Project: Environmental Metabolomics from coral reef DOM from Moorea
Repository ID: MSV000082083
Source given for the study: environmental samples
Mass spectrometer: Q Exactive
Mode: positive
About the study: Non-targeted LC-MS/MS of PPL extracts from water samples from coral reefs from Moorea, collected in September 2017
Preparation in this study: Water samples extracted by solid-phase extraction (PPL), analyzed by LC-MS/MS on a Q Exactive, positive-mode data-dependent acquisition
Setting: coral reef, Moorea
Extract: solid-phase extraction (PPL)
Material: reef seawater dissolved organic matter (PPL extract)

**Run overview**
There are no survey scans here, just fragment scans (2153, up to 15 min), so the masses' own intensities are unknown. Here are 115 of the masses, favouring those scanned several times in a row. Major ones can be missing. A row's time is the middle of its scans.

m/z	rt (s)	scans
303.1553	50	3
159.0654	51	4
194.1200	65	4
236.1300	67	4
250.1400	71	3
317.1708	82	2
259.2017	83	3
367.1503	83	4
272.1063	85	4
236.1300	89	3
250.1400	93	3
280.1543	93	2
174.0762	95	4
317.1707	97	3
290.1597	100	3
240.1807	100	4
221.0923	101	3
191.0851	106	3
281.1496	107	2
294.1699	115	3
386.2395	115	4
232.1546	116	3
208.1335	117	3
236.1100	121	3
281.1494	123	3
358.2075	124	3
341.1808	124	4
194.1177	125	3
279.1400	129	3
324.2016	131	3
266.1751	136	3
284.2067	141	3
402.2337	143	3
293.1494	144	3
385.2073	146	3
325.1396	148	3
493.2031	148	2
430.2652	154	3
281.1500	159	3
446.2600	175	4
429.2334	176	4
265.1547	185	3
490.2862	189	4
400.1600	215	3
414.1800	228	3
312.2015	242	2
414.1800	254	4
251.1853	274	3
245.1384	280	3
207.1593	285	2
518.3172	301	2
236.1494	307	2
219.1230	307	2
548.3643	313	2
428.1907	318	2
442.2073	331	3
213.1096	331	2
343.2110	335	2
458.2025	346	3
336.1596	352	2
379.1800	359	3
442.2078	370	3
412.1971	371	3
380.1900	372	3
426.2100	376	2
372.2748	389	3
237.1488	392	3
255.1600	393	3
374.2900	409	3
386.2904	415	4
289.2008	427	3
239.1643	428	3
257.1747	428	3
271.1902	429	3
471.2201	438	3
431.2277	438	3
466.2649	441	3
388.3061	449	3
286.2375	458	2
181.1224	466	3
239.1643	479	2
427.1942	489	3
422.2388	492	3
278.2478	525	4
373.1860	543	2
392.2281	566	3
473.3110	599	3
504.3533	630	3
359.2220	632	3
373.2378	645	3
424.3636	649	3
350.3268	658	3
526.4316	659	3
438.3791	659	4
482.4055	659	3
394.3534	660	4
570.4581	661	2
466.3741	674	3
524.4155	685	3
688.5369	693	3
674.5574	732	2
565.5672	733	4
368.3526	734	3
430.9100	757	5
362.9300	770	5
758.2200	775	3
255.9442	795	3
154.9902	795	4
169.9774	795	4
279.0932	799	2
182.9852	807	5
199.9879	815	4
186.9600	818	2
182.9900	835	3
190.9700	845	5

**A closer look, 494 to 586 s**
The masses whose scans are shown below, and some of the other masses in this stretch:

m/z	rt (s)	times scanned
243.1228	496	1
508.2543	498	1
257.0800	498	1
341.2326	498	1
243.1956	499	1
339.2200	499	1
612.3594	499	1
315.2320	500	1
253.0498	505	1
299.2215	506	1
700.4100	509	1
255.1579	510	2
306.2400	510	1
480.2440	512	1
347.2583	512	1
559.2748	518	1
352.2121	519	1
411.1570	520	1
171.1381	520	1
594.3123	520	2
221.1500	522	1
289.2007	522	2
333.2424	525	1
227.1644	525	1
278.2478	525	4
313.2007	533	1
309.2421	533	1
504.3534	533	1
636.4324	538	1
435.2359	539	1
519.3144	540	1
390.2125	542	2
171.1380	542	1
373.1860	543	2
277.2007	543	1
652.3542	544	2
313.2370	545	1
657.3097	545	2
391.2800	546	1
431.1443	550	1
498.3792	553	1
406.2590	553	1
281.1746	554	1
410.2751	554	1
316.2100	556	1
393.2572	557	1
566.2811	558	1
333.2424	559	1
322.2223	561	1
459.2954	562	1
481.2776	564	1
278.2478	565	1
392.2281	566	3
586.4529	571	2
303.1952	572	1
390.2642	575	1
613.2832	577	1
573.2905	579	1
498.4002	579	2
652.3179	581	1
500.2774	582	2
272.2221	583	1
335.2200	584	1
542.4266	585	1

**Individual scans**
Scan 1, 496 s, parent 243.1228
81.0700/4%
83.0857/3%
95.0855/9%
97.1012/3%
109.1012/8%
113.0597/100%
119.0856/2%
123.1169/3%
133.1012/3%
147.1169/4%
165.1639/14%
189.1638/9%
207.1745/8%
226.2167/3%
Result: Tentative composition C12H19O5+.
Annotated peaks:
147.1169 C11H15+ (loss of CH4O5)
113.0597 C6H9O2+ (loss of C6H10O3)
109.1012 C8H13+ (loss of C4H6O5)
95.0855 C7H11+ (loss of C5H8O5)

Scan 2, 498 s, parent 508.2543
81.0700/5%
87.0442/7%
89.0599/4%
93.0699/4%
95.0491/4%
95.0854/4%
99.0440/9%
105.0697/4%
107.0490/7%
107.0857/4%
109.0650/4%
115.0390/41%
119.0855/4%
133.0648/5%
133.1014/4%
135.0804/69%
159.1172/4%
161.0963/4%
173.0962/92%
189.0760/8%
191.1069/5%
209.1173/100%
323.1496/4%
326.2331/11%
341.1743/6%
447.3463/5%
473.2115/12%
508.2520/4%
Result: Ion C26H38NO9+, likely [M+NH4]+ of C26H34O9; structure open. Likely class: Benzene and substituted derivatives.
Annotated peaks:
508.2520 C26H38NO9+ precursor
341.1743 C21H25O4+ (loss of C5H13NO5)
326.2331 C18H32NO4+ (loss of C8H6O5)
323.1496 C17H23O6+ (loss of C9H15NO3)
209.1173 C12H17O3+
191.1069 C12H15O2+
189.0760 C8H13O5+
173.0962 C12H13O+
135.0804 C9H11O+
133.0648 C9H9O+
119.0855 C9H11+
115.0390 C5H7O3+
109.0650 C7H9O+
107.0857 C8H11+
107.0490 C7H7O+
105.0697 C8H9+
99.0440 C5H7O2+
95.0854 C7H11+
95.0491 C6H7O+
93.0699 C7H9+
87.0442 C4H7O2+
81.0700 C6H9+

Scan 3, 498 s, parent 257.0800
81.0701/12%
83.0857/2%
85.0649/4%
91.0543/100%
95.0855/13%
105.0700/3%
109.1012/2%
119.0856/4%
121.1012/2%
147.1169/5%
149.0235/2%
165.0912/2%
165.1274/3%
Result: Ranked ion formulas (unconfirmed): C10H14ClN4O2+, score 0.42; C9H14N4O3P+, score 0.09. Low-mass fragments fit 95.0855 C7H11+, 91.0543 C7H7+, 81.0701 C6H9+. Often a marker: 91.0543 (benzyl or tropylium); isomers are possible.

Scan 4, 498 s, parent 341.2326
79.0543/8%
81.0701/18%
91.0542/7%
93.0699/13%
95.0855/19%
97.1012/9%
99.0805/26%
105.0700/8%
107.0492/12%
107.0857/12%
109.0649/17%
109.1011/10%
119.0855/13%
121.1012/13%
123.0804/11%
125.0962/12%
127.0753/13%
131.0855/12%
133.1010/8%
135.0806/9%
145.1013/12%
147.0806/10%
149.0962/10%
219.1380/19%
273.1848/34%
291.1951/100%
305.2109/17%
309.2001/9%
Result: Ion C19H33O5+, likely [M+H]+ of C19H32O5; structure open.
Annotated peaks:
305.2109 C19H29O3+ (loss of 2 H2O)
291.1951 C18H27O3+
273.1848 C18H25O2+
149.0962 C10H13O+ (loss of C9H20O4)
147.0806 C10H11O+
145.1013 C11H13+
135.0806 C9H11O+
133.1010 C10H13+
131.0855 C10H11+
127.0753 C7H11O2+
125.0962 C8H13O+
123.0804 C8H11O+
121.1012 C9H13+
119.0855 C9H11+
109.1011 C8H13+
109.0649 C7H9O+
107.0857 C8H11+
107.0492 C7H7O+
105.0700 C8H9+
99.0805 C6H11O+
97.1012 C7H13+
95.0855 C7H11+
93.0699 C7H9+
91.0542 C7H7+
81.0701 C6H9+
79.0543 C6H7+

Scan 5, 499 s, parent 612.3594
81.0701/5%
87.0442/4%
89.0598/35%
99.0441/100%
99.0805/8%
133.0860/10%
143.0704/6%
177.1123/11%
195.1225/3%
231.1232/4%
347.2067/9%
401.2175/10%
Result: Ion C28H54NO13+, likely [M+NH4]+ of C28H50O13; structure open. Likely class: Carboxylic acids and derivatives.
Annotated peaks:
347.2067 C17H31O7+
231.1232 C11H19O5+
177.1123 C8H17O4+
143.0704 C7H11O3+
133.0860 C6H13O3+
99.0805 C6H11O+
99.0441 C5H7O2+
89.0598 C4H9O2+
87.0442 C4H7O2+
81.0701 C6H9+

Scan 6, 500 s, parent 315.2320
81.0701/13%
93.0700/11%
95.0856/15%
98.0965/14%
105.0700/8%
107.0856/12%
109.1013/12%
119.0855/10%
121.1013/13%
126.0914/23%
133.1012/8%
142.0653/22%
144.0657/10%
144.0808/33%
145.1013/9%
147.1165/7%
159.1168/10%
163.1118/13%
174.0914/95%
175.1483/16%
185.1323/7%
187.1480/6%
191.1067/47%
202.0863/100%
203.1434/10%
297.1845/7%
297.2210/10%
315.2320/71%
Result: Tentative composition C21H31O2+. Some main peaks are unassigned, so the spectrum may be mixed.

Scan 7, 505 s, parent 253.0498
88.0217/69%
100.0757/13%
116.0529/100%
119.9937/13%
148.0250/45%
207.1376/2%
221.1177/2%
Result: Ion C8H17N2OS3+, likely [M+H]+ of C8H16N2OS3; structure open.
Possible structures for C8H16N2OS3 [M+H]+ (probability):
CCN(CC)C(=S)SSC(=O)N(C)C (in silico), p=7%
CCN(CC)C(=O)SSC(=S)N(C)C (in silico), p=6%
not listed, p=87%
Annotated peaks:
148.0250 C5H10NS2+ (loss of C3H7NOS)
119.9937 C3H6NS2+ (loss of C5H11NOS)
116.0529 C5H10NS+ (loss of C3H7NOS2)
100.0757 C5H10NO+ (loss of C3H7NS3)
88.0217 C3H6NS+ (loss of C5H11NOS2)

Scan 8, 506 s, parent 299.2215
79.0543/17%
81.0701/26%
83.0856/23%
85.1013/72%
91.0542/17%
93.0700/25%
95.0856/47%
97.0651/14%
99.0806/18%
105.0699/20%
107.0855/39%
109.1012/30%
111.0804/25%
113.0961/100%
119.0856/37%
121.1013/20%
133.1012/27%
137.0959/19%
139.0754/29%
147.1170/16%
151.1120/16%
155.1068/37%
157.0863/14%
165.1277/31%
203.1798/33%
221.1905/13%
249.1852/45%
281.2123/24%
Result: Ion C17H31O4+, likely [M+H]+ of C17H30O4; structure open.
Annotated peaks:
249.1852 C16H25O2+
221.1905 C15H25O+ (loss of C2H6O3)
203.1798 C15H23+
165.1277 C11H17O+ (loss of C6H14O3)
157.0863 C8H13O3+ (loss of C9H18O)
155.1068 C9H15O2+ (loss of C8H16O2)
151.1120 C10H15O+ (loss of C7H16O3)
147.1170 C11H15+
139.0754 C8H11O2+ (loss of C9H20O2)
137.0959 C9H13O+ (loss of C8H18O3)
133.1012 C10H13+
121.1013 C9H13+ (loss of C8H18O4)
119.0856 C9H11+
113.0961 C7H13O+ (loss of C10H18O3)
111.0804 C7H11O+ (loss of C10H20O3)
109.1012 C8H13+ (loss of C9H18O4)
107.0855 C8H11+ (loss of C9H20O4)
105.0699 C8H9+
99.0806 C6H11O+
97.0651 C6H9O+
95.0856 C7H11+
93.0700 C7H9+
91.0542 C7H7+
85.1013 C6H13+
83.0856 C6H11+
81.0701 C6H9+
79.0543 C6H7+

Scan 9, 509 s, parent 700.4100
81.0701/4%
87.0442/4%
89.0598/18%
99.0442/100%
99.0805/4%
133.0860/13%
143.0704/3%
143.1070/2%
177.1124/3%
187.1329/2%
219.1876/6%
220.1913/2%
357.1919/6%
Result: Ion C32H62NO15+, likely [M+NH4]+ of C32H58O15; structure open. Likely class: Carboxylic acids and derivatives.
Annotated peaks:
357.1919 C18H29O7+
133.0860 C6H13O3+
99.0442 C5H7O2+
89.0598 C4H9O2+
87.0442 C4H7O2+

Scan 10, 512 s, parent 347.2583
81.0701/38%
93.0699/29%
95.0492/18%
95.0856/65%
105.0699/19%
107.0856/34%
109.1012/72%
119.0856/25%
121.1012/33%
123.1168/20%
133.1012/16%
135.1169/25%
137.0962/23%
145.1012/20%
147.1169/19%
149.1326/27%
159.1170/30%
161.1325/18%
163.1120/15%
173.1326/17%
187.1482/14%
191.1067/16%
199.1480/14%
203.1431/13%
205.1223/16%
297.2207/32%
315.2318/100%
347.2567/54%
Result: The ion is C22H35O3+.
Possible structures for C22H34O3 [M+H]+ (probability):
Volemolide, COC12CCC3(C)C(CCC3C(C)C=CC(C)C(C)C)C1=CC(=O)O2, p=39%
Demethylincisterol A5, CC(=CC(C)C1CCC2C3=CC(=O)OC3(O)CCC21C)C(C)C(C)C, p=4%
CC(C)C(C)C=CC(C)C1CCCC2C3=CC(=O)OC3(O)CCC21C, p=4%
not listed, p=53%
Annotated peaks:
347.2567 C22H35O3+ precursor
315.2318 C21H31O2+ (loss of CH4O)
297.2207 C21H29O+
205.1223 C13H17O2+ (loss of C9H18O)
203.1431 C14H19O+ (loss of C8H16O2)
199.1480 C15H19+ (loss of C7H16O3)
191.1067 C12H15O2+ (loss of C10H20O)
187.1482 C14H19+ (loss of C8H16O3)
173.1326 C13H17+ (loss of C9H18O3)
163.1120 C11H15O+ (loss of C11H20O2)
161.1325 C12H17+ (loss of C10H18O3)
159.1170 C12H15+ (loss of C10H20O3)
149.1326 C11H17+ (loss of C11H18O3)
147.1169 C11H15+
145.1012 C11H13+
137.0962 C9H13O+
135.1169 C10H15+
133.1012 C10H13+
123.1168 C9H15+
121.1012 C9H13+
119.0856 C9H11+
109.1012 C8H13+
107.0856 C8H11+
105.0699 C8H9+
95.0856 C7H11+
95.0492 C6H7O+
93.0699 C7H9+
81.0701 C6H9+

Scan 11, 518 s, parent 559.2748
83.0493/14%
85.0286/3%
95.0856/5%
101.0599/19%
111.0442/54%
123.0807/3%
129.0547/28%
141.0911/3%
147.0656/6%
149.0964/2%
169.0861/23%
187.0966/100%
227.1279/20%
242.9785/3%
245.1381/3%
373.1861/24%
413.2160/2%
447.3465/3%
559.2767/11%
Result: Ranked ion formulas (unconfirmed): C27H43O12+, score 0.86. Assuming C27H43O12+: fragment formulas: 373.1861 C18H29O8+, 227.1279 C12H19O4+, 187.0966 C9H15O4+, 169.0861 C9H13O3+, 147.0656 C6H11O4+, 129.0547 C6H9O3+, 111.0442 C6H7O2+, 101.0599 C5H9O2+, 95.0856 C7H11+, 83.0493 C5H7O+.

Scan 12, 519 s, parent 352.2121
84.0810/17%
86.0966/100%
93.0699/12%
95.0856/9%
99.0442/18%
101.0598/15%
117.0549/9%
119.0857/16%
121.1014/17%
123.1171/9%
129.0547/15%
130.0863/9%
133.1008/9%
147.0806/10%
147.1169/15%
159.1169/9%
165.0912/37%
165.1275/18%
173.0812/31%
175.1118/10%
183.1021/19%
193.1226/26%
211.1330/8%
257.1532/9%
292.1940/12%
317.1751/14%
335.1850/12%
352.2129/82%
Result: The ion is C19H30NO5+.
Annotated peaks:
352.2129 C19H30NO5+ precursor
335.1850 C19H27O5+ (loss of NH3)
317.1751 C19H25O4+ (loss of H2O + NH3)
257.1532 C17H21O2+
211.1330 C12H19O3+ (loss of C7H11NO2)
193.1226 C12H17O2+ (loss of C7H13NO3)
183.1021 C10H15O3+ (loss of C9H15NO2)
175.1118 C12H15O+ (loss of C7H15NO4)
173.0812 C8H13O4+ (loss of C11H17NO)
165.1275 C11H17O+ (loss of C8H13NO4)
165.0912 C10H13O2+ (loss of C9H17NO3)
159.1169 C12H15+ (loss of C7H15NO5)
147.1169 C11H15+
147.0806 C10H11O+
133.1008 C10H13+
129.0547 C6H9O3+
123.1171 C9H15+
121.1014 C9H13+
119.0857 C9H11+
117.0549 C5H9O3+
101.0598 C5H9O2+
99.0442 C5H7O2+
95.0856 C7H11+
93.0699 C7H9+

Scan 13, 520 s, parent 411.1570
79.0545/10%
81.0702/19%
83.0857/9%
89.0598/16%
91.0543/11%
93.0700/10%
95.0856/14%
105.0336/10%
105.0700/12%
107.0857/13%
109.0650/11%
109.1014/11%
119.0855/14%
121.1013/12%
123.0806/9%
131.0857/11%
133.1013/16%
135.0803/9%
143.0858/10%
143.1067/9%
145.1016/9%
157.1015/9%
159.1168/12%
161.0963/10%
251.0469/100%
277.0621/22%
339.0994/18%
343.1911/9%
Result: Ranked ion formulas (unconfirmed): C20H28O7P+, score 0.75; C25H24NaO4+, score 0.14; C21H28ClO6+, score 0.09. If right, neutral C20H27O7P, [M+H]+. Assuming C20H28O7P+: fragment formulas: 339.0994 C16H20O6P+, 277.0621 C14H14O4P+, 251.0469 C12H12O4P+, 161.0963 C11H13O+, 159.1168 C12H15+, 157.1015 C12H13+, 145.1016 C11H13+, 143.1067 C8H15O2+, 143.0858 C11H11+, 135.0803 C9H11O+, 133.1013 C10H13+, 131.0857 C10H11+, 123.0806 C8H11O+, 121.1013 C9H13+, 119.0855 C9H11+, 109.1014 C8H13+, 109.0650 C7H9O+, 107.0857 C8H11+, 105.0700 C8H9+, 105.0336 C7H5O+, 95.0856 C7H11+, 93.0700 C7H9+, 91.0543 C7H7+, 89.0598 C4H9O2+, 83.0857 C6H11+, 81.0702 C6H9+, 79.0545 C6H7+.

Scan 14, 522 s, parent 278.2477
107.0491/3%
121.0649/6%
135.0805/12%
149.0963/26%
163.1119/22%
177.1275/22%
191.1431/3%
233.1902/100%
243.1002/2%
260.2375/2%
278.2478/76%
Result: The ion is C18H32NO+.
Annotated peaks:
278.2478 C18H32NO+ precursor
233.1902 C16H25O+ (loss of C2H7N)
177.1275 C12H17O+ (loss of C6H15N)
163.1119 C11H15O+ (loss of C7H17N)
149.0963 C10H13O+ (loss of C8H19N)
135.0805 C9H11O+ (loss of C9H21N)
121.0649 C8H9O+ (loss of C10H23N)

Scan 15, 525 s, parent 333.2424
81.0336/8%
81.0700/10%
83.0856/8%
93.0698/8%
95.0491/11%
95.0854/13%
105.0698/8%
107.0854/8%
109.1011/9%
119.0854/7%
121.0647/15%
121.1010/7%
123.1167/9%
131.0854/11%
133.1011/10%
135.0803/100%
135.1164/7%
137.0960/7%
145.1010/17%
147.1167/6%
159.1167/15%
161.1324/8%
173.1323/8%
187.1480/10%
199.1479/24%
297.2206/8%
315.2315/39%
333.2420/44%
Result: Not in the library, but it fragments like 5-(1,2,4a,5-tetramethyl-7-oxo-3,4,8,8a-tetrahydro-2H-naphthalen-1-yl)-3-methylpentanoic acid (CC1=CC(=O)CC2C1(C)CCC(C)C2(C)CCC(C)CC(=O)O) offset by +12.0000 = +C. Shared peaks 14, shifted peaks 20. Likely C21H32O3, observed as [M+H]+. The formula is firmer than the structure.
Annotated peaks:
333.2420 C21H33O3+ precursor
315.2315 C21H31O2+ (loss of H2O)
297.2206 C21H29O+ (loss of 2 H2O)
199.1479 C15H19+ (loss of C6H14O3)
187.1480 C14H19+ (loss of C7H14O3)
173.1323 C13H17+ (loss of C8H16O3)
161.1324 C12H17+ (loss of C9H16O3)
159.1167 C12H15+ (loss of C9H18O3)
147.1167 C11H15+ (loss of C10H18O3)
145.1010 C11H13+ (loss of C10H20O3)
137.0960 C9H13O+ (loss of C12H20O2)
135.1164 C10H15+ (loss of C11H18O3)
135.0803 C9H11O+ (loss of C12H22O2)
133.1011 C10H13+
131.0854 C10H11+
123.1167 C9H15+
121.1010 C9H13+
121.0647 C8H9O+
119.0854 C9H11+
109.1011 C8H13+
107.0854 C8H11+
105.0698 C8H9+
95.0854 C7H11+
95.0491 C6H7O+
93.0698 C7H9+
83.0856 C6H11+
81.0700 C6H9+

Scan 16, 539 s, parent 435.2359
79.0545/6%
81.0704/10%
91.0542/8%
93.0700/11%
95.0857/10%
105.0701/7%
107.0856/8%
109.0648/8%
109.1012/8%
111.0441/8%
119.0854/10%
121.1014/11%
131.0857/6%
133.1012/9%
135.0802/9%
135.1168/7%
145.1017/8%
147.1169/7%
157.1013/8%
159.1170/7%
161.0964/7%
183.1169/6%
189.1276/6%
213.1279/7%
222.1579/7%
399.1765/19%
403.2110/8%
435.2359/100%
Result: Tentative composition C22H36NaO7+.
Annotated peaks:
435.2359 C22H36NaO7+ precursor
213.1279 C15H17O+
189.1276 C13H17O+
183.1169 C14H15+
161.0964 C11H13O+
159.1170 C12H15+
157.1013 C12H13+
147.1169 C11H15+
145.1017 C11H13+
135.1168 C10H15+
135.0802 C9H11O+
133.1012 C10H13+
131.0857 C10H11+
121.1014 C9H13+
119.0854 C9H11+
111.0441 C6H7O2+
109.1012 C8H13+
109.0648 C7H9O+
107.0856 C8H11+
105.0701 C8H9+
95.0857 C7H11+
93.0700 C7H9+
91.0542 C7H7+
81.0704 C6H9+
79.0545 C6H7+

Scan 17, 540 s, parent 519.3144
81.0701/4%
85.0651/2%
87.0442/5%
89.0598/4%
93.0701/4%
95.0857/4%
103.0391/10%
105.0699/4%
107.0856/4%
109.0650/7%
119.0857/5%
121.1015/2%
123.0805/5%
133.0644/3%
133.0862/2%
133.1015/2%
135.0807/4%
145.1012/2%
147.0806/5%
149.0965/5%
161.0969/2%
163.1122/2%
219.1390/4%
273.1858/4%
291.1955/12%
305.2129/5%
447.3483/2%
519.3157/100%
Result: Ion C24H48NaO10+, likely [M+Na]+ of C24H48O10; structure open. Another ion of the same compound would help confirm this.
Annotated peaks:
519.3157 C24H48NaO10+ precursor
273.1858 C18H25O2+
219.1390 C14H19O2+
163.1122 C11H15O+
161.0969 C11H13O+
149.0965 C10H13O+
147.0806 C10H11O+
145.1012 C11H13+
135.0807 C9H11O+
133.1015 C10H13+
133.0862 C6H13O3+
133.0644 C9H9O+
123.0805 C8H11O+
121.1015 C9H13+
119.0857 C9H11+
109.0650 C7H9O+
107.0856 C8H11+
105.0699 C8H9+
103.0391 C4H7O3+
95.0857 C7H11+
93.0701 C7H9+
89.0598 C4H9O2+
87.0442 C4H7O2+
85.0651 C5H9O+
81.0701 C6H9+

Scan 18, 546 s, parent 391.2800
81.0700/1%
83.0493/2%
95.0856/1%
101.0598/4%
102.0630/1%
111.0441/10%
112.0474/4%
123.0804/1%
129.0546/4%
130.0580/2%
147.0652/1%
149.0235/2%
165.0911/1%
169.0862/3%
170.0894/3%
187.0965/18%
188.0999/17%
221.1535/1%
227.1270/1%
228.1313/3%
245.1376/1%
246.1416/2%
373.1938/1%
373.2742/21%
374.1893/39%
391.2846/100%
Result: Low-mass fragments fit 169.0862 C9H13O3+, 129.0546 C6H9O3+, 111.0441 C6H7O2+, 101.0598 C5H9O2+, 83.0493 C5H7O+.

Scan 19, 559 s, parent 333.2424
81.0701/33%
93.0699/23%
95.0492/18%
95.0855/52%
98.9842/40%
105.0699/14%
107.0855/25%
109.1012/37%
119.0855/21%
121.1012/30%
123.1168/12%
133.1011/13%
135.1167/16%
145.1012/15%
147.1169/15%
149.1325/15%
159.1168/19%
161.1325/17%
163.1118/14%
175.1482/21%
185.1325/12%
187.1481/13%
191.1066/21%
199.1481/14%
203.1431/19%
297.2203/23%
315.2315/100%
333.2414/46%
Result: Ion C21H33O3+, likely [M+H]+ of C21H32O3; structure open.
Possible structures for C21H32O3 [M+H]+ (probability):
Alfaxalone, CC(=O)C1CCC2C3CCC4CC(O)CCC4(C)C3C(=O)CC12C, p=24%
CC(=O)C1CCC2C3CCC4CCC(O)CC4(C)C3C(=O)CC12C, p=6%
CC(=O)C1CCC2C3CCC4CCCC(O)C4(C)C3C(=O)CC12C, p=5%
CC(=O)C1CCC2C3CCC4CC(O)C(=O)CC4(C)C3CCC12C, p=5%
CC(=O)C1CCC2(C)C(CCC3C4CCC(=O)OC4(C)CCC32)C1 (in silico), p=3%
not listed, p=57%
Annotated peaks:
333.2414 C21H33O3+ precursor
315.2315 C21H31O2+ (loss of H2O)
203.1431 C14H19O+ (loss of C7H14O2)
199.1481 C15H19+ (loss of C6H14O3)
191.1066 C12H15O2+ (loss of C9H18O)
187.1481 C14H19+ (loss of C7H14O3)
185.1325 C14H17+ (loss of C7H16O3)
175.1482 C13H19+ (loss of C8H14O3)
163.1118 C11H15O+ (loss of C10H18O2)
161.1325 C12H17+ (loss of C9H16O3)
159.1168 C12H15+ (loss of C9H18O3)
149.1325 C11H17+ (loss of C10H16O3)
147.1169 C11H15+ (loss of C10H18O3)
145.1012 C11H13+ (loss of C10H20O3)
135.1167 C10H15+ (loss of C11H18O3)
133.1011 C10H13+
123.1168 C9H15+
121.1012 C9H13+
119.0855 C9H11+
109.1012 C8H13+
107.0855 C8H11+
105.0699 C8H9+
95.0855 C7H11+
95.0492 C6H7O+
93.0699 C7H9+
81.0701 C6H9+

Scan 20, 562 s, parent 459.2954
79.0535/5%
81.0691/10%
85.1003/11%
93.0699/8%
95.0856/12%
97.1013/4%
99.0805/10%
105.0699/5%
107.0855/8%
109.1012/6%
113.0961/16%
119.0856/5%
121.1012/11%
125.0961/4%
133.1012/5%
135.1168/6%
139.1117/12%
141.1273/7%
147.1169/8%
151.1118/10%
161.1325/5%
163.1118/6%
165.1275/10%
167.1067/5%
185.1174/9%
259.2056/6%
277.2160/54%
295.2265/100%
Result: Tentative composition C24H43O8+. This scan alone may not settle the call.
Annotated peaks:
295.2265 C18H31O3+ (loss of C6H12O5)
277.2160 C18H29O2+ (loss of C6H14O6)
185.1174 C10H17O3+
167.1067 C10H15O2+
165.1275 C11H17O+
163.1118 C11H15O+
161.1325 C12H17+
151.1118 C10H15O+
147.1169 C11H15+
141.1273 C9H17O+
139.1117 C9H15O+
135.1168 C10H15+
133.1012 C10H13+
125.0961 C8H13O+
121.1012 C9H13+
119.0856 C9H11+
113.0961 C7H13O+
109.1012 C8H13+
107.0855 C8H11+
105.0699 C8H9+
99.0805 C6H11O+
97.1013 C7H13+
95.0856 C7H11+
93.0699 C7H9+
85.1003 C6H13+
81.0691 C6H9+
79.0535 C6H7+

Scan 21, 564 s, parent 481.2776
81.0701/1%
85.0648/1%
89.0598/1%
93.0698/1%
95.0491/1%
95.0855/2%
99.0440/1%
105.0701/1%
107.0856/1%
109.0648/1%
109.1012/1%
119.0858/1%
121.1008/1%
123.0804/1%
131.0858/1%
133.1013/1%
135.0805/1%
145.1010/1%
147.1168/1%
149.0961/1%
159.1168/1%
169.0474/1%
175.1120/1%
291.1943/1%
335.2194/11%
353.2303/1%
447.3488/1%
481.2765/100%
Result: Tentative composition C24H42NaO8+. Another ion of the same compound would help confirm this.
Annotated peaks:
481.2765 C24H42NaO8+ precursor
353.2303 C18H34NaO5+ (loss of C6H8O3)
335.2194 C18H32NaO4+ (loss of C6H10O4)
175.1120 C12H15O+
169.0474 C6H10NaO4+
159.1168 C12H15+
149.0961 C10H13O+
147.1168 C11H15+
145.1010 C11H13+
135.0805 C9H11O+
133.1013 C10H13+
131.0858 C10H11+
123.0804 C8H11O+
121.1008 C9H13+
119.0858 C9H11+
109.1012 C8H13+
109.0648 C7H9O+
107.0856 C8H11+
105.0701 C8H9+
99.0440 C5H7O2+
95.0855 C7H11+
95.0491 C6H7O+
93.0698 C7H9+
89.0598 C4H9O2+
85.0648 C5H9O+
81.0701 C6H9+

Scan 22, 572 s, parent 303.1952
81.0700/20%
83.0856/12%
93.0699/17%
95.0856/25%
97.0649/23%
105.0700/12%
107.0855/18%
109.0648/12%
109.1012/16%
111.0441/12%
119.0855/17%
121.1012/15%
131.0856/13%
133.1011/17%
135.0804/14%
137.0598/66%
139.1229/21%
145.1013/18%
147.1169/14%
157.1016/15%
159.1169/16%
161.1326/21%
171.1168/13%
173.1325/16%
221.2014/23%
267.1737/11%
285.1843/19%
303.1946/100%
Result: Ion C19H27O3+, likely [M+H]+ of C19H26O3; structure open. Likely class: Steroids and steroid derivatives.
Annotated peaks:
303.1946 C19H27O3+ precursor
285.1843 C19H25O2+ (loss of H2O)
267.1737 C19H23O+ (loss of 2 H2O)
173.1325 C13H17+ (loss of C6H10O3)
171.1168 C13H15+ (loss of C6H12O3)
161.1326 C12H17+ (loss of C7H10O3)
159.1169 C12H15+ (loss of C7H12O3)
157.1016 C12H13+ (loss of C7H14O3)
147.1169 C11H15+ (loss of C8H12O3)
145.1013 C11H13+ (loss of C8H14O3)
137.0598 C8H9O2+ (loss of C11H18O)
135.0804 C9H11O+ (loss of C10H16O2)
133.1011 C10H13+ (loss of C9H14O3)
131.0856 C10H11+ (loss of C9H16O3)
121.1012 C9H13+ (loss of C10H14O3)
119.0855 C9H11+ (loss of C10H16O3)
111.0441 C6H7O2+ (loss of C13H20O)
109.1012 C8H13+ (loss of C11H14O3)
109.0648 C7H9O+ (loss of C12H18O2)
107.0855 C8H11+ (loss of C11H16O3)
105.0700 C8H9+ (loss of C11H18O3)
97.0649 C6H9O+
95.0856 C7H11+
93.0699 C7H9+
83.0856 C6H11+
81.0700 C6H9+

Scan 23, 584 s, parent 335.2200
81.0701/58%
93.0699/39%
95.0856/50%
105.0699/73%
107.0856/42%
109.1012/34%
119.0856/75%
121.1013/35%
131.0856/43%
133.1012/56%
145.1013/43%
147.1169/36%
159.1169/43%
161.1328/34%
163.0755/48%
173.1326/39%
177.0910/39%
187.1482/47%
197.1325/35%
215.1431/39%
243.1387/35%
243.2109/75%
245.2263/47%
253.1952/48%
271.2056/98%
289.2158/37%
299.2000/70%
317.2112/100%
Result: Neutral losses: 2 H2O to 299.2000. Low-mass fragments fit 173.1326 C13H17+, 161.1328 C12H17+, 159.1169 C12H15+, 147.1169 C11H15+, 145.1013 C11H13+, 133.1012 C10H13+, 131.0856 C10H11+, 121.1013 C9H13+, 119.0856 C9H11+, 109.1012 C8H13+, 107.0856 C8H11+, 105.0699 C8H9+, 95.0856 C7H11+, 93.0699 C7H9+, 81.0701 C6H9+.

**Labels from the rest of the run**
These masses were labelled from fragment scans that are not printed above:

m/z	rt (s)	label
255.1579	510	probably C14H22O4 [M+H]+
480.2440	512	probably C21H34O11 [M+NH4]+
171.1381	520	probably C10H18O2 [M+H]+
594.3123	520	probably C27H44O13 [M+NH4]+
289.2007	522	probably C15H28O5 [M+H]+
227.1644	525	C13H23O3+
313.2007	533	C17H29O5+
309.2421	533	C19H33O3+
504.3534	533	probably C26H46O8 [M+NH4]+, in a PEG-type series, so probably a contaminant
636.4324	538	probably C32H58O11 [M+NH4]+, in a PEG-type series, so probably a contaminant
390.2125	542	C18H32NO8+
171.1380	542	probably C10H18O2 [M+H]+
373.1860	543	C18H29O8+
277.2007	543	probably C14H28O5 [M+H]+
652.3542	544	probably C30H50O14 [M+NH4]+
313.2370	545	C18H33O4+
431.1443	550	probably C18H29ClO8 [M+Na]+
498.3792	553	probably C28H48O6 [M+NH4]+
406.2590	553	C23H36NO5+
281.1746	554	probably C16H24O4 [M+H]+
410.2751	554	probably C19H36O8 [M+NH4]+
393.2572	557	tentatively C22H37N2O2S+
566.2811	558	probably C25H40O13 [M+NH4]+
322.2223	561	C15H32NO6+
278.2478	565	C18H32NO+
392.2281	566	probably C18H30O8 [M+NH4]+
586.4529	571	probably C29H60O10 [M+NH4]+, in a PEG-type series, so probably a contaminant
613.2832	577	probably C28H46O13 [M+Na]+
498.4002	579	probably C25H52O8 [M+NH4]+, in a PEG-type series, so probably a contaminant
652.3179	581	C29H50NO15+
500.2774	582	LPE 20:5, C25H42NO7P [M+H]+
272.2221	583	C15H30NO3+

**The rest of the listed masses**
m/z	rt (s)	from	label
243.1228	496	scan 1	tentatively C12H19O5+
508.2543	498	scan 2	probably C26H34O9 [M+NH4]+
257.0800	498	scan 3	no label
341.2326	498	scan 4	probably C19H32O5 [M+H]+
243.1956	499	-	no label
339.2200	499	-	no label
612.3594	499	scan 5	probably C28H50O13 [M+NH4]+
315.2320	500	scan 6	tentatively C21H31O2+ (the spectrum may be mixed)
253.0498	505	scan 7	probably C8H16N2OS3 [M+H]+
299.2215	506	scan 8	probably C17H30O4 [M+H]+
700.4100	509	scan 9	probably C32H58O15 [M+NH4]+
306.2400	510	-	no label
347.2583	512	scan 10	C22H35O3+
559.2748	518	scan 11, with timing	probably [M+H-H2O]+ of the molecule that gives 594.3123 (C27H44O13)
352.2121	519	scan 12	C19H30NO5+
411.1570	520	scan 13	no label
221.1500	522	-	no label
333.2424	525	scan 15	probably C21H32O3 [M+H]+
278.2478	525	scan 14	C18H32NO+
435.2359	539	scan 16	tentatively C22H36NaO7+
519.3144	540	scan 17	probably C24H48O10 [M+Na]+
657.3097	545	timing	probably [M+Na]+ of the molecule that gives 652.3542 (C30H50O14)
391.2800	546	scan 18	no label
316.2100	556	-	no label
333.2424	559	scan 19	probably C21H32O3 [M+H]+
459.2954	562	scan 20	tentatively C24H43O8+
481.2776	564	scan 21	tentatively C24H42NaO8+
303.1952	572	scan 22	probably C19H26O3 [M+H]+
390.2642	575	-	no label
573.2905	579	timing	probably [M+H-H2O]+ of the molecule that gives 613.2832 (C28H46O13)
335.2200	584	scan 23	no label
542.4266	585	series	probably an ethoxylated polymer, in a series 44.026 Da apart in neutral mass

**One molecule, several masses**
- At 520 s, 2 masses probably come from one molecule, C27H44O13: 594.3123 [M+NH4]+ and 559.2748 [M+H-H2O]+.
- At 544 s, 2 masses probably come from one molecule, C30H50O14: 652.3542 [M+NH4]+ and 657.3097 [M+Na]+.
- At 577 s, 2 masses probably come from one molecule, C28H46O13: 613.2832 [M+Na]+ and 573.2905 [M+H-H2O]+.